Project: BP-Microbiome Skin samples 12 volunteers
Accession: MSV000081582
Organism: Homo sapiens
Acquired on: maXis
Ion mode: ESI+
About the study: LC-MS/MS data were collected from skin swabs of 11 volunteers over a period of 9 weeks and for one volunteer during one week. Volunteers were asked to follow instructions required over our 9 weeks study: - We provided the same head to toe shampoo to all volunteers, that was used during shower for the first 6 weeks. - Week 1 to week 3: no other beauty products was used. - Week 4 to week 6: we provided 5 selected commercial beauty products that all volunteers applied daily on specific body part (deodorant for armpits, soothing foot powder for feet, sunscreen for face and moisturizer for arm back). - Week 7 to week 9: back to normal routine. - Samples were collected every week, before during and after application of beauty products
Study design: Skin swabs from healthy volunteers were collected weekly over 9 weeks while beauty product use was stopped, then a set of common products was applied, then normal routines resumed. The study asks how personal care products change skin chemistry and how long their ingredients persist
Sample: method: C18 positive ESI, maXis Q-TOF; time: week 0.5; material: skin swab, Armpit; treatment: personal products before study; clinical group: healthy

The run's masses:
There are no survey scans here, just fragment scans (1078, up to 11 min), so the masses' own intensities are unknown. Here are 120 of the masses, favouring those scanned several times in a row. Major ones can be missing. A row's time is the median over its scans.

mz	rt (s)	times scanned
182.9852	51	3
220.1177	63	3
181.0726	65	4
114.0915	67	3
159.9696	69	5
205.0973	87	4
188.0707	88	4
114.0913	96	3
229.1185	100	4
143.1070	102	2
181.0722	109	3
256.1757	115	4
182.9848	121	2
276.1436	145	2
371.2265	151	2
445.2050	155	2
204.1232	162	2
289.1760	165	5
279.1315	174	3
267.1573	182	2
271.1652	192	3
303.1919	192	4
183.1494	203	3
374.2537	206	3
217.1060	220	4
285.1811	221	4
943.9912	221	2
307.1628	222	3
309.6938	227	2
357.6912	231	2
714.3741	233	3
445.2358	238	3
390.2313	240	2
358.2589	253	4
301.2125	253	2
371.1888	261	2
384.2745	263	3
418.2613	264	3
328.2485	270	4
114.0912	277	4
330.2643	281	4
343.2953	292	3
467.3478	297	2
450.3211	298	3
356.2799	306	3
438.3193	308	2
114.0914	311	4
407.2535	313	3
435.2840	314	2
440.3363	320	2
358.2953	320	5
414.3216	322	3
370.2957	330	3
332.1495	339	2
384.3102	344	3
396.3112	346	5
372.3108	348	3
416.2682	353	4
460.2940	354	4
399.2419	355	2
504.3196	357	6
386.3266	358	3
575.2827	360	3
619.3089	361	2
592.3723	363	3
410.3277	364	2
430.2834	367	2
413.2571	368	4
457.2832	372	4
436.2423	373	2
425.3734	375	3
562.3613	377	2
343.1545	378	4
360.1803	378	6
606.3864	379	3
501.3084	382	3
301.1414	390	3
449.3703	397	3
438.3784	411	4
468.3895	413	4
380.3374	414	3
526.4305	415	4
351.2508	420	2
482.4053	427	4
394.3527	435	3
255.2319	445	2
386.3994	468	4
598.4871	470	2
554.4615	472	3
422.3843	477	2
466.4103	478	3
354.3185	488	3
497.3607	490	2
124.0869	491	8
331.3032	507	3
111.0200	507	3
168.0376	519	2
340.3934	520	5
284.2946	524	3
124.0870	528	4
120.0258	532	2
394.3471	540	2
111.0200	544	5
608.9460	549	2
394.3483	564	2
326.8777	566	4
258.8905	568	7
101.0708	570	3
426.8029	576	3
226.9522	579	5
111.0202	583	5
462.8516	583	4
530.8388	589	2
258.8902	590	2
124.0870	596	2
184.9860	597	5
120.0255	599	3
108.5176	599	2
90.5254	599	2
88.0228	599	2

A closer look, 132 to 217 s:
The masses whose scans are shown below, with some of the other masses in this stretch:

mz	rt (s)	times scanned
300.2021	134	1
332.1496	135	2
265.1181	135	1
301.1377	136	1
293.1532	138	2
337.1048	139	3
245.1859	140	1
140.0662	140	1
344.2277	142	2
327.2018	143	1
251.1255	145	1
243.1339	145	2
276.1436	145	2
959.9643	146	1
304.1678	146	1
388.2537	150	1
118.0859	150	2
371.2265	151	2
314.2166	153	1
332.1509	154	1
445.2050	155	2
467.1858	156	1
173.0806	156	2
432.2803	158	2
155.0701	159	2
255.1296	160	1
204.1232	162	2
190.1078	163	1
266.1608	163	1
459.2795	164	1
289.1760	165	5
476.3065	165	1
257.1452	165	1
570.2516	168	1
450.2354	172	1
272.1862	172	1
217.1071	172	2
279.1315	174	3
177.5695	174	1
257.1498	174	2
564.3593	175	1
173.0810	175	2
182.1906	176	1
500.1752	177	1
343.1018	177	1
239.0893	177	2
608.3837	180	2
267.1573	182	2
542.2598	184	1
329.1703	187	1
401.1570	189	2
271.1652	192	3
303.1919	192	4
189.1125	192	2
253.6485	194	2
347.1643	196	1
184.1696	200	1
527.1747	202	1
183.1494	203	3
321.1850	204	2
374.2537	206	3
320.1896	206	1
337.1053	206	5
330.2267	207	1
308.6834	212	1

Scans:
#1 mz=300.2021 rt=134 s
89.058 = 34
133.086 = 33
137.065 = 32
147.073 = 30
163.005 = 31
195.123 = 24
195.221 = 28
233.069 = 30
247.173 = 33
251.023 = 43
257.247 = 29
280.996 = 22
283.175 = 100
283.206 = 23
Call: Ion formula probably C12H30NO7+. This ion alone may not settle the call.

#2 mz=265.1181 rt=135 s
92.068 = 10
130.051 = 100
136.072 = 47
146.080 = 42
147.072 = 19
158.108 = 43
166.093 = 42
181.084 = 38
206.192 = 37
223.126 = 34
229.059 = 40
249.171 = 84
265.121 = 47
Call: [M+H]+ of C13H16N2O4; a weak lead is Phenylacetylglutamine, NC(=O)CCC(NC(=O)Cc1ccccc1)C(=O)O or something close to it. Confidence 0.63.
Assigned peaks: 130.051: C5H8NO3+ (C8H9NO lost); 146.080: C6H12NO3+ (C7H5NO lost); 181.084: C10H13O3+ (C3H4N2O lost); 265.121: precursor
Structure candidates for C13H16N2O4 [M+H]+, most likely first: 0.43 Phenylacetylglutamine, NC(=O)CCC(NC(=O)Cc1ccccc1)C(=O)O; 0.57 other

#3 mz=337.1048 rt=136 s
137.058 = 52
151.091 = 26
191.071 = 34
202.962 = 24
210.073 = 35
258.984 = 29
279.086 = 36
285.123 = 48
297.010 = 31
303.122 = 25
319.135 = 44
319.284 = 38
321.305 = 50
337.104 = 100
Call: Ion formula probably C18H18NaO5+. This ion alone may not settle the call. Much of the strong signal is not assigned to this ion.

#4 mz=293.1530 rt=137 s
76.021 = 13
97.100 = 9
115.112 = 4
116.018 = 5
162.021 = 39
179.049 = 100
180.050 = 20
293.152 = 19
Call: [M+H]+ of C12H24N2O4S; probably S-(1-hydroxy-3-methylhexan-3-yl)-cysteinylglycine, CCCC(C)(CCO)SCC(N)C(=O)NCC(=O)O or a near isomer. Confidence 0.71. Class: Carboxylic acids and derivatives.
Assigned peaks: 76.021: C2H6NS+; 97.100: C7H13+ (C5H12N2O4S lost); 115.112: C7H15O+ (C5H10N2O3S lost); 162.021: C5H8NO3S+ (C7H17NO lost); 179.049: C5H11N2O3S+ (C7H14O lost); 293.152: precursor

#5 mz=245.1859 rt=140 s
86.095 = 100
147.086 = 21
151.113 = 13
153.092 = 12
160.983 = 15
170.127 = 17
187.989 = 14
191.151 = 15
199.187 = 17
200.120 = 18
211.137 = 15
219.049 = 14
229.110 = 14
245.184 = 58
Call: Ion formula probably C12H25N2O3+.

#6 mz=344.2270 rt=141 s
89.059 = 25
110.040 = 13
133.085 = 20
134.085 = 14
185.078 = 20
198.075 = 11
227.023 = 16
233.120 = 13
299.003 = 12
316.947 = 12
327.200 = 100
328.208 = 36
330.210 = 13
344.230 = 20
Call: Ion formula C14H34NO8+; adduct and structure open. This scan alone may not settle the call.

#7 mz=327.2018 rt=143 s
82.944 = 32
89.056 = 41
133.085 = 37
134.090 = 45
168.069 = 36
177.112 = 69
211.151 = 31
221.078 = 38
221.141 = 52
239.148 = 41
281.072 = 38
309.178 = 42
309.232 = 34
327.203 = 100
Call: [M+H]+ of C14H30O8; best candidate, uncertain: heptaethylene glycol, OCCOCCOCCOCCOCCOCCOCCO. Much of the strong signal is not assigned to this ion.

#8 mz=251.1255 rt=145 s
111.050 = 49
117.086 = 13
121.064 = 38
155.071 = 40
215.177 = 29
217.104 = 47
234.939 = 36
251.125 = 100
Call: Ion formula probably C12H20NaO4+. This scan alone may not settle the call.

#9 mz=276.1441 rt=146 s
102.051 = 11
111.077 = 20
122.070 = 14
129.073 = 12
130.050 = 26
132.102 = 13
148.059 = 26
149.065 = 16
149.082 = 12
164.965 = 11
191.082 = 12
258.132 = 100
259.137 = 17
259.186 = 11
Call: Ion formula C12H22NO6+; adduct and structure open. This scan alone may not settle the call.

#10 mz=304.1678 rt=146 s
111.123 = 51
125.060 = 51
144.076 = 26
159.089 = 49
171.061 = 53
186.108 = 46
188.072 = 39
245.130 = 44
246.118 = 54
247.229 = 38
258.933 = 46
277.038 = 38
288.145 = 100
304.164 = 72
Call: Ion formula probably C16H22N3O3+. This scan alone may not settle the call.

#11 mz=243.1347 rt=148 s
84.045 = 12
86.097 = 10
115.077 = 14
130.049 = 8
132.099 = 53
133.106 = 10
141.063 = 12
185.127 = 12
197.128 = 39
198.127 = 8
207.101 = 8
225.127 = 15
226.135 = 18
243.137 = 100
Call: Mass differences fit CH2O2 to 197.128. By mass alone: 115.077 C6H11O2+, 86.097 C5H12N+, 84.045 C4H6NO+.

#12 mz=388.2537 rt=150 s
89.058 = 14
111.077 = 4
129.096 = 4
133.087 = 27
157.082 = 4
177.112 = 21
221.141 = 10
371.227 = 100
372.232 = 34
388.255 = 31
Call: Likely Octaethylene glycol, OCCOCCOCCOCCOCCOCCOCCOCCO (C16H34O9, [M+NH4]+). Confidence 0.84. Class: Organooxygen compounds.
Assigned peaks: 89.058: C4H9O2+ (piece *CCOCCO); 133.087: C6H13O3+ (piece *CCOCCOCCO); 177.112: C8H17O4+ (piece *CCOCCOCCOCCO); 371.227: C16H35O9+ (NH3 lost); 388.255: precursor
Structure candidates for C16H34O9 [M+NH4]+, most likely first: 0.84 Octaethylene glycol, OCCOCCOCCOCCOCCOCCOCCOCCO; 0.16 other

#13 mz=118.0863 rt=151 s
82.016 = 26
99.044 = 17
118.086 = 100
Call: Ion formula probably C5H12NO2+. This scan alone may not settle the call.

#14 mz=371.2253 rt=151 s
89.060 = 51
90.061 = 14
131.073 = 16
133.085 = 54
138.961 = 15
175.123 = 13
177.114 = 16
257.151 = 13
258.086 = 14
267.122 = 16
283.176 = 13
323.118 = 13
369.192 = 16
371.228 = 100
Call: Appears at about the same time as scan 12, and together they fit one molecule, C16H34O9, as [M+NH4]+ there and [M+H]+ here. So this ion is probably C16H35O9+.

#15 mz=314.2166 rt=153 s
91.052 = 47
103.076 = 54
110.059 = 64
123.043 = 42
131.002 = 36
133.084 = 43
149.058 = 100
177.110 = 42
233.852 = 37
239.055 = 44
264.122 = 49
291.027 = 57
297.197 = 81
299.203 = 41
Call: By mass alone: 103.076 C5H11O2+.

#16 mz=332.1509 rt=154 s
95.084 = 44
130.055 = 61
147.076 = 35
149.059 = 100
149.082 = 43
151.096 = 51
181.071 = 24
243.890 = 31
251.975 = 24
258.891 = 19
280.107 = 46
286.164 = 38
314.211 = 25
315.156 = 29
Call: Ion formula probably C18H22NO5+. This scan alone may not settle the call. Much of the strong signal is not assigned to this ion.

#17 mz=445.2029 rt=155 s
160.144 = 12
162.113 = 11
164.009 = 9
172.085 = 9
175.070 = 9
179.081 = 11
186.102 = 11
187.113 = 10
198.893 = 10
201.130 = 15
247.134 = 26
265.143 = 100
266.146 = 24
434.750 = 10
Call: [M+H]+ of C21H32O10; a weak lead is dihydrophaseic acid 4-O-glucoside, CC(C=CC1(O)C2(C)COC1(C)CC(OC1OC(CO)C(O)C(O)C1O)C2)=CC(=O)O or something close to it. This scan alone may not settle the call. Confidence 0.50.
Assigned peaks: 187.113: C13H15O+; 247.134: C15H19O3+ (C6H14O7 lost); 265.143: C15H21O4+ (C6H12O6 lost)

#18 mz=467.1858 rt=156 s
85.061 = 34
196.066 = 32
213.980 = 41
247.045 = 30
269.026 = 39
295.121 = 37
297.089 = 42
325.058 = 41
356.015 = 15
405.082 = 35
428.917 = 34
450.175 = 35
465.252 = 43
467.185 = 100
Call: Comes out with scan 17, and together they fit one molecule, C21H32O10, as [M+H]+ there and [M+Na]+ here. That would make the ion C21H32NaO10+.

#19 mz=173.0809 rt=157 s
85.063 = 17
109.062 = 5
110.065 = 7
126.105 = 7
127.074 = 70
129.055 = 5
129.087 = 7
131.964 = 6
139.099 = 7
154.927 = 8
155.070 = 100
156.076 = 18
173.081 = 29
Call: Likely formula C8H12O4 ([M+H]+, ion C8H13O4+). This scan alone may not settle the call. Confidence 0.79.
Assigned peaks: 127.074: C7H11O2+ (CH2O2 lost); 129.055: C6H9O3+ (C2H4O lost); 155.070: C8H11O3+ (H2O lost); 173.081: precursor
Structure candidates for C8H12O4 [M+H]+, most likely first: 0.12 2-(3,3-dimethyl-5-oxooxolan-2-yl)acetic acid, CC1(C)CC(=O)OC1CC(=O)O; 0.04 7-methoxy-7-oxohept-4-enoic acid, COC(=O)CC=CCCC(=O)O; 0.84 other

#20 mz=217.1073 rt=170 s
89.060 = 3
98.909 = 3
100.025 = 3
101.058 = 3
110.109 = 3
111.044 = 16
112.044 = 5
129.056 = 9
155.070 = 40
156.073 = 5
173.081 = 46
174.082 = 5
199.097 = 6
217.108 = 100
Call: [M+H]+ of C10H16O5; best candidate, uncertain: Lactone G (AA-DEG), O=C1CCCCC(=O)OCCOCCO1. Confidence 0.60.
Assigned peaks: 89.060: C4H9O2+ (C6H8O3 lost); 101.058: C5H9O2+ (C5H8O3 lost); 111.044: C6H7O2+ (C4H10O3 lost); 155.070: C8H11O3+ (C2H6O2 lost); 173.081: C8H13O4+ (C2H4O lost); 199.097: C10H15O4+ (H2O lost); 217.108: precursor
Structure candidates for C10H16O5 [M+H]+, most likely first: 0.60 Lactone G (AA-DEG), O=C1CCCCC(=O)OCCOCCO1; 0.40 other

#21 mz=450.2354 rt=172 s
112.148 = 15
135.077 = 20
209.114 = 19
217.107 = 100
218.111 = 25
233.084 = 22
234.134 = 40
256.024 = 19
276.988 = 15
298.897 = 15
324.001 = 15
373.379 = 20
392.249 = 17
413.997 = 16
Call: Comes out with scan 20, and the two masses fit one molecule, C10H16O5, as [M+H]+ there and [2M+NH4]+ here. So this ion is probably C20H36NO10+.

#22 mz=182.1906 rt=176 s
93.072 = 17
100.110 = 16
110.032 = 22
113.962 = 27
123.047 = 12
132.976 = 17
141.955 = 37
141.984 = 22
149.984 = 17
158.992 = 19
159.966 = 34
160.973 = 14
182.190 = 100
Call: Ion formula probably C12H24N+. This scan alone may not settle the call. Much of the strong signal is not assigned to this ion.

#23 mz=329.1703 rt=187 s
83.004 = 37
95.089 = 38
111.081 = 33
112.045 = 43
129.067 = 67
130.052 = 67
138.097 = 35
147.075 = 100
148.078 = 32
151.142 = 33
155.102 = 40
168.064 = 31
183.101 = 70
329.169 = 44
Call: Ion formula C15H25N2O6+; adduct and structure open. This scan alone may not settle the call.

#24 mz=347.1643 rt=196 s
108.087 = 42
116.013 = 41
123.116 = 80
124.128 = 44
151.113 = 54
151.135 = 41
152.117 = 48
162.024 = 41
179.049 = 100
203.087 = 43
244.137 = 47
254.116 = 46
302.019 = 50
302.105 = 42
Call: Mass differences fit C2H7N to 302.105.

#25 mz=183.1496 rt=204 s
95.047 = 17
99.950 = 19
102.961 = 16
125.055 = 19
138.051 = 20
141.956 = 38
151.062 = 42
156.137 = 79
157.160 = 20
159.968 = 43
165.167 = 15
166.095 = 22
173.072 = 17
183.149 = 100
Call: Ion formula C10H19N2O+; adduct and structure open. This scan alone may not settle the call. Much of the strong signal is not assigned to this ion.

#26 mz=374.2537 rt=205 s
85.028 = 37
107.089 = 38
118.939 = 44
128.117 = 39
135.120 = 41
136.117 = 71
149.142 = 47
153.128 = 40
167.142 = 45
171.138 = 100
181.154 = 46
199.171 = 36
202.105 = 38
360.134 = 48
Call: By mass alone: 85.028 C4H5O2+.

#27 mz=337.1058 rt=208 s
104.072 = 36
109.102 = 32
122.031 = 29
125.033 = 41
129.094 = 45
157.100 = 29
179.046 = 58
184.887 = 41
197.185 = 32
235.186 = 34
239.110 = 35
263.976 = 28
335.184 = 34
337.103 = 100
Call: Ion formula probably C18H18NaO5+. This ion alone may not settle the call. Much of the strong signal is not assigned to this ion.

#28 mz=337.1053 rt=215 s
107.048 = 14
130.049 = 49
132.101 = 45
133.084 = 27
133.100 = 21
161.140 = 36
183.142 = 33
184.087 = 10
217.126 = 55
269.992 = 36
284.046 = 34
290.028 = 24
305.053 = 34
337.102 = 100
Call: Ion formula probably C18H18NaO5+. This ion alone may not settle the call. Much of the strong signal is not assigned to this ion.

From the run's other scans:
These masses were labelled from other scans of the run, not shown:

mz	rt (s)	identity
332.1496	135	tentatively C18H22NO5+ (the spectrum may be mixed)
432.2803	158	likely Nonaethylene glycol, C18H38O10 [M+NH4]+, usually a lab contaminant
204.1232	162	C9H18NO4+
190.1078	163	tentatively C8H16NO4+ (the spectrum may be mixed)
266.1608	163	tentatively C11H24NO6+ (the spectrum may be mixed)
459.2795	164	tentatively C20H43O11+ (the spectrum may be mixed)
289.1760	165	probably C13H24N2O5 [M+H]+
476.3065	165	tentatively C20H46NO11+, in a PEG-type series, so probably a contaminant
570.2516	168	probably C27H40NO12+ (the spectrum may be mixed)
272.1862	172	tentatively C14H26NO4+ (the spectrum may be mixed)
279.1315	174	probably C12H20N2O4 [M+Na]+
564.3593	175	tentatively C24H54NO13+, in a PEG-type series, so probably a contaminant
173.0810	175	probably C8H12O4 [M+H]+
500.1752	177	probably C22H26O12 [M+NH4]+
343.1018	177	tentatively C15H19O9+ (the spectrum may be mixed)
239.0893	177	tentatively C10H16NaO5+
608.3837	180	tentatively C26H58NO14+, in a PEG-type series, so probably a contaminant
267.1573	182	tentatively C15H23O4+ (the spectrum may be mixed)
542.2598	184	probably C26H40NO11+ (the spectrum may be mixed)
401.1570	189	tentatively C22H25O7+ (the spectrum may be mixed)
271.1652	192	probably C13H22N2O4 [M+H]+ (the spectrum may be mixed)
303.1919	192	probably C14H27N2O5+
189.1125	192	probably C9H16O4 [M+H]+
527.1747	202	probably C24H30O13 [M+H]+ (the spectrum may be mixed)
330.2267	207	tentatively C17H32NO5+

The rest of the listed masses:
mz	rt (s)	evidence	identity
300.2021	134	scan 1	tentatively C12H30NO7+, in a PEG-type series, so probably a contaminant
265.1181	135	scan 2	tentatively Phenylacetylglutamine or an isomer, C13H16N2O4 [M+H]+
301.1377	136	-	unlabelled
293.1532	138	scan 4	likely S-(1-hydroxy-3-methylhexan-3-yl)-cysteinylglycine or an isomer, C12H24N2O4S [M+H]+
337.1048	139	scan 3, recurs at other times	tentatively C18H18NaO5+ (the spectrum may be mixed) (perhaps background, or a peak's tail)
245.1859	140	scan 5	tentatively C12H25N2O3+
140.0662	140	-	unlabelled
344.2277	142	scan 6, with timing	probably [M+NH4]+ of the molecule that gives 327.2018 (tentatively heptaethylene glycol), usually a lab contaminant
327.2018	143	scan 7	tentatively heptaethylene glycol, C14H30O8 [M+H]+ (the spectrum may be mixed), usually a lab contaminant
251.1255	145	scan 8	tentatively C12H20NaO4+
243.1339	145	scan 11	unlabelled
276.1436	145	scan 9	probably C12H22NO6+
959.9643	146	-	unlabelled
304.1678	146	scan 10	tentatively C16H22N3O3+
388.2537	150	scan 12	likely Octaethylene glycol, C16H34O9 [M+NH4]+, usually a lab contaminant
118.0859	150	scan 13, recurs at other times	tentatively C5H12NO2+ (perhaps background, or a peak's tail)
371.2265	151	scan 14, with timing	probably [M+H]+ of the molecule that gives 388.2537 (likely Octaethylene glycol), usually a lab contaminant
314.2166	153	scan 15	unlabelled
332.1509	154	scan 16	tentatively C18H22NO5+ (the spectrum may be mixed)
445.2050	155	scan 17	tentatively dihydrophaseic acid 4-O-glucoside or an isomer, C21H32O10 [M+H]+
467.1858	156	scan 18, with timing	probably [M+Na]+ of the molecule that gives 445.2050 (tentatively dihydrophaseic acid 4-O-glucoside or an isomer)
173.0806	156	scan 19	probably C8H12O4 [M+H]+
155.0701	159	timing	probably [M+H-H2O]+ of the molecule that gives 173.0806 (C8H12O4)
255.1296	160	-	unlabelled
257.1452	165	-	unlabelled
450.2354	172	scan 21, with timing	probably [2M+NH4]+ of the molecule that gives 217.1071 (tentatively Lactone G (AA-DEG)), usually a lab contaminant
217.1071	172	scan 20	tentatively Lactone G (AA-DEG), C10H16O5 [M+H]+, usually a lab contaminant
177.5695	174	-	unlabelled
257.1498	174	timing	probably [M+H]+ of the molecule that gives 279.1315 (C12H20N2O4)
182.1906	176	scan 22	tentatively C12H24N+ (the spectrum may be mixed)
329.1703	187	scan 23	probably C15H25N2O6+
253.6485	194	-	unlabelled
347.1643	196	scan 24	unlabelled
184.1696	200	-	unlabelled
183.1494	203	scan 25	probably C10H19N2O+ (the spectrum may be mixed)
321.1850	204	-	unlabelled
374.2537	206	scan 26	unlabelled
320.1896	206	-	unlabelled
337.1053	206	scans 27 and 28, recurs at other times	tentatively C18H18NaO5+ (the spectrum may be mixed) (perhaps background, or a peak's tail)
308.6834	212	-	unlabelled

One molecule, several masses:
- At 143 s, 2 masses probably come from one molecule, tentatively heptaethylene glycol (C14H30O8), usually a lab contaminant: 327.2018 [M+H]+ and 344.2277 [M+NH4]+.
- At 150 s, 2 masses probably come from one molecule, likely Octaethylene glycol (C16H34O9), usually a lab contaminant: 388.2537 [M+NH4]+ and 371.2265 [M+H]+.
- At 155 s, 2 masses probably come from one molecule, tentatively dihydrophaseic acid 4-O-glucoside or an isomer (C21H32O10): 445.2050 [M+H]+ and 467.1858 [M+Na]+.
- At 156 s, 2 masses probably come from one molecule, C8H12O4: 173.0806 [M+H]+ and 155.0701 [M+H-H2O]+.
- At 172 s, 2 masses probably come from one molecule, tentatively Lactone G (AA-DEG) (C10H16O5), usually a lab contaminant: 217.1071 [M+H]+ and 450.2354 [2M+NH4]+.
- At 174 s, 2 masses probably come from one molecule, C12H20N2O4: 279.1315 [M+Na]+ and 257.1498 [M+H]+.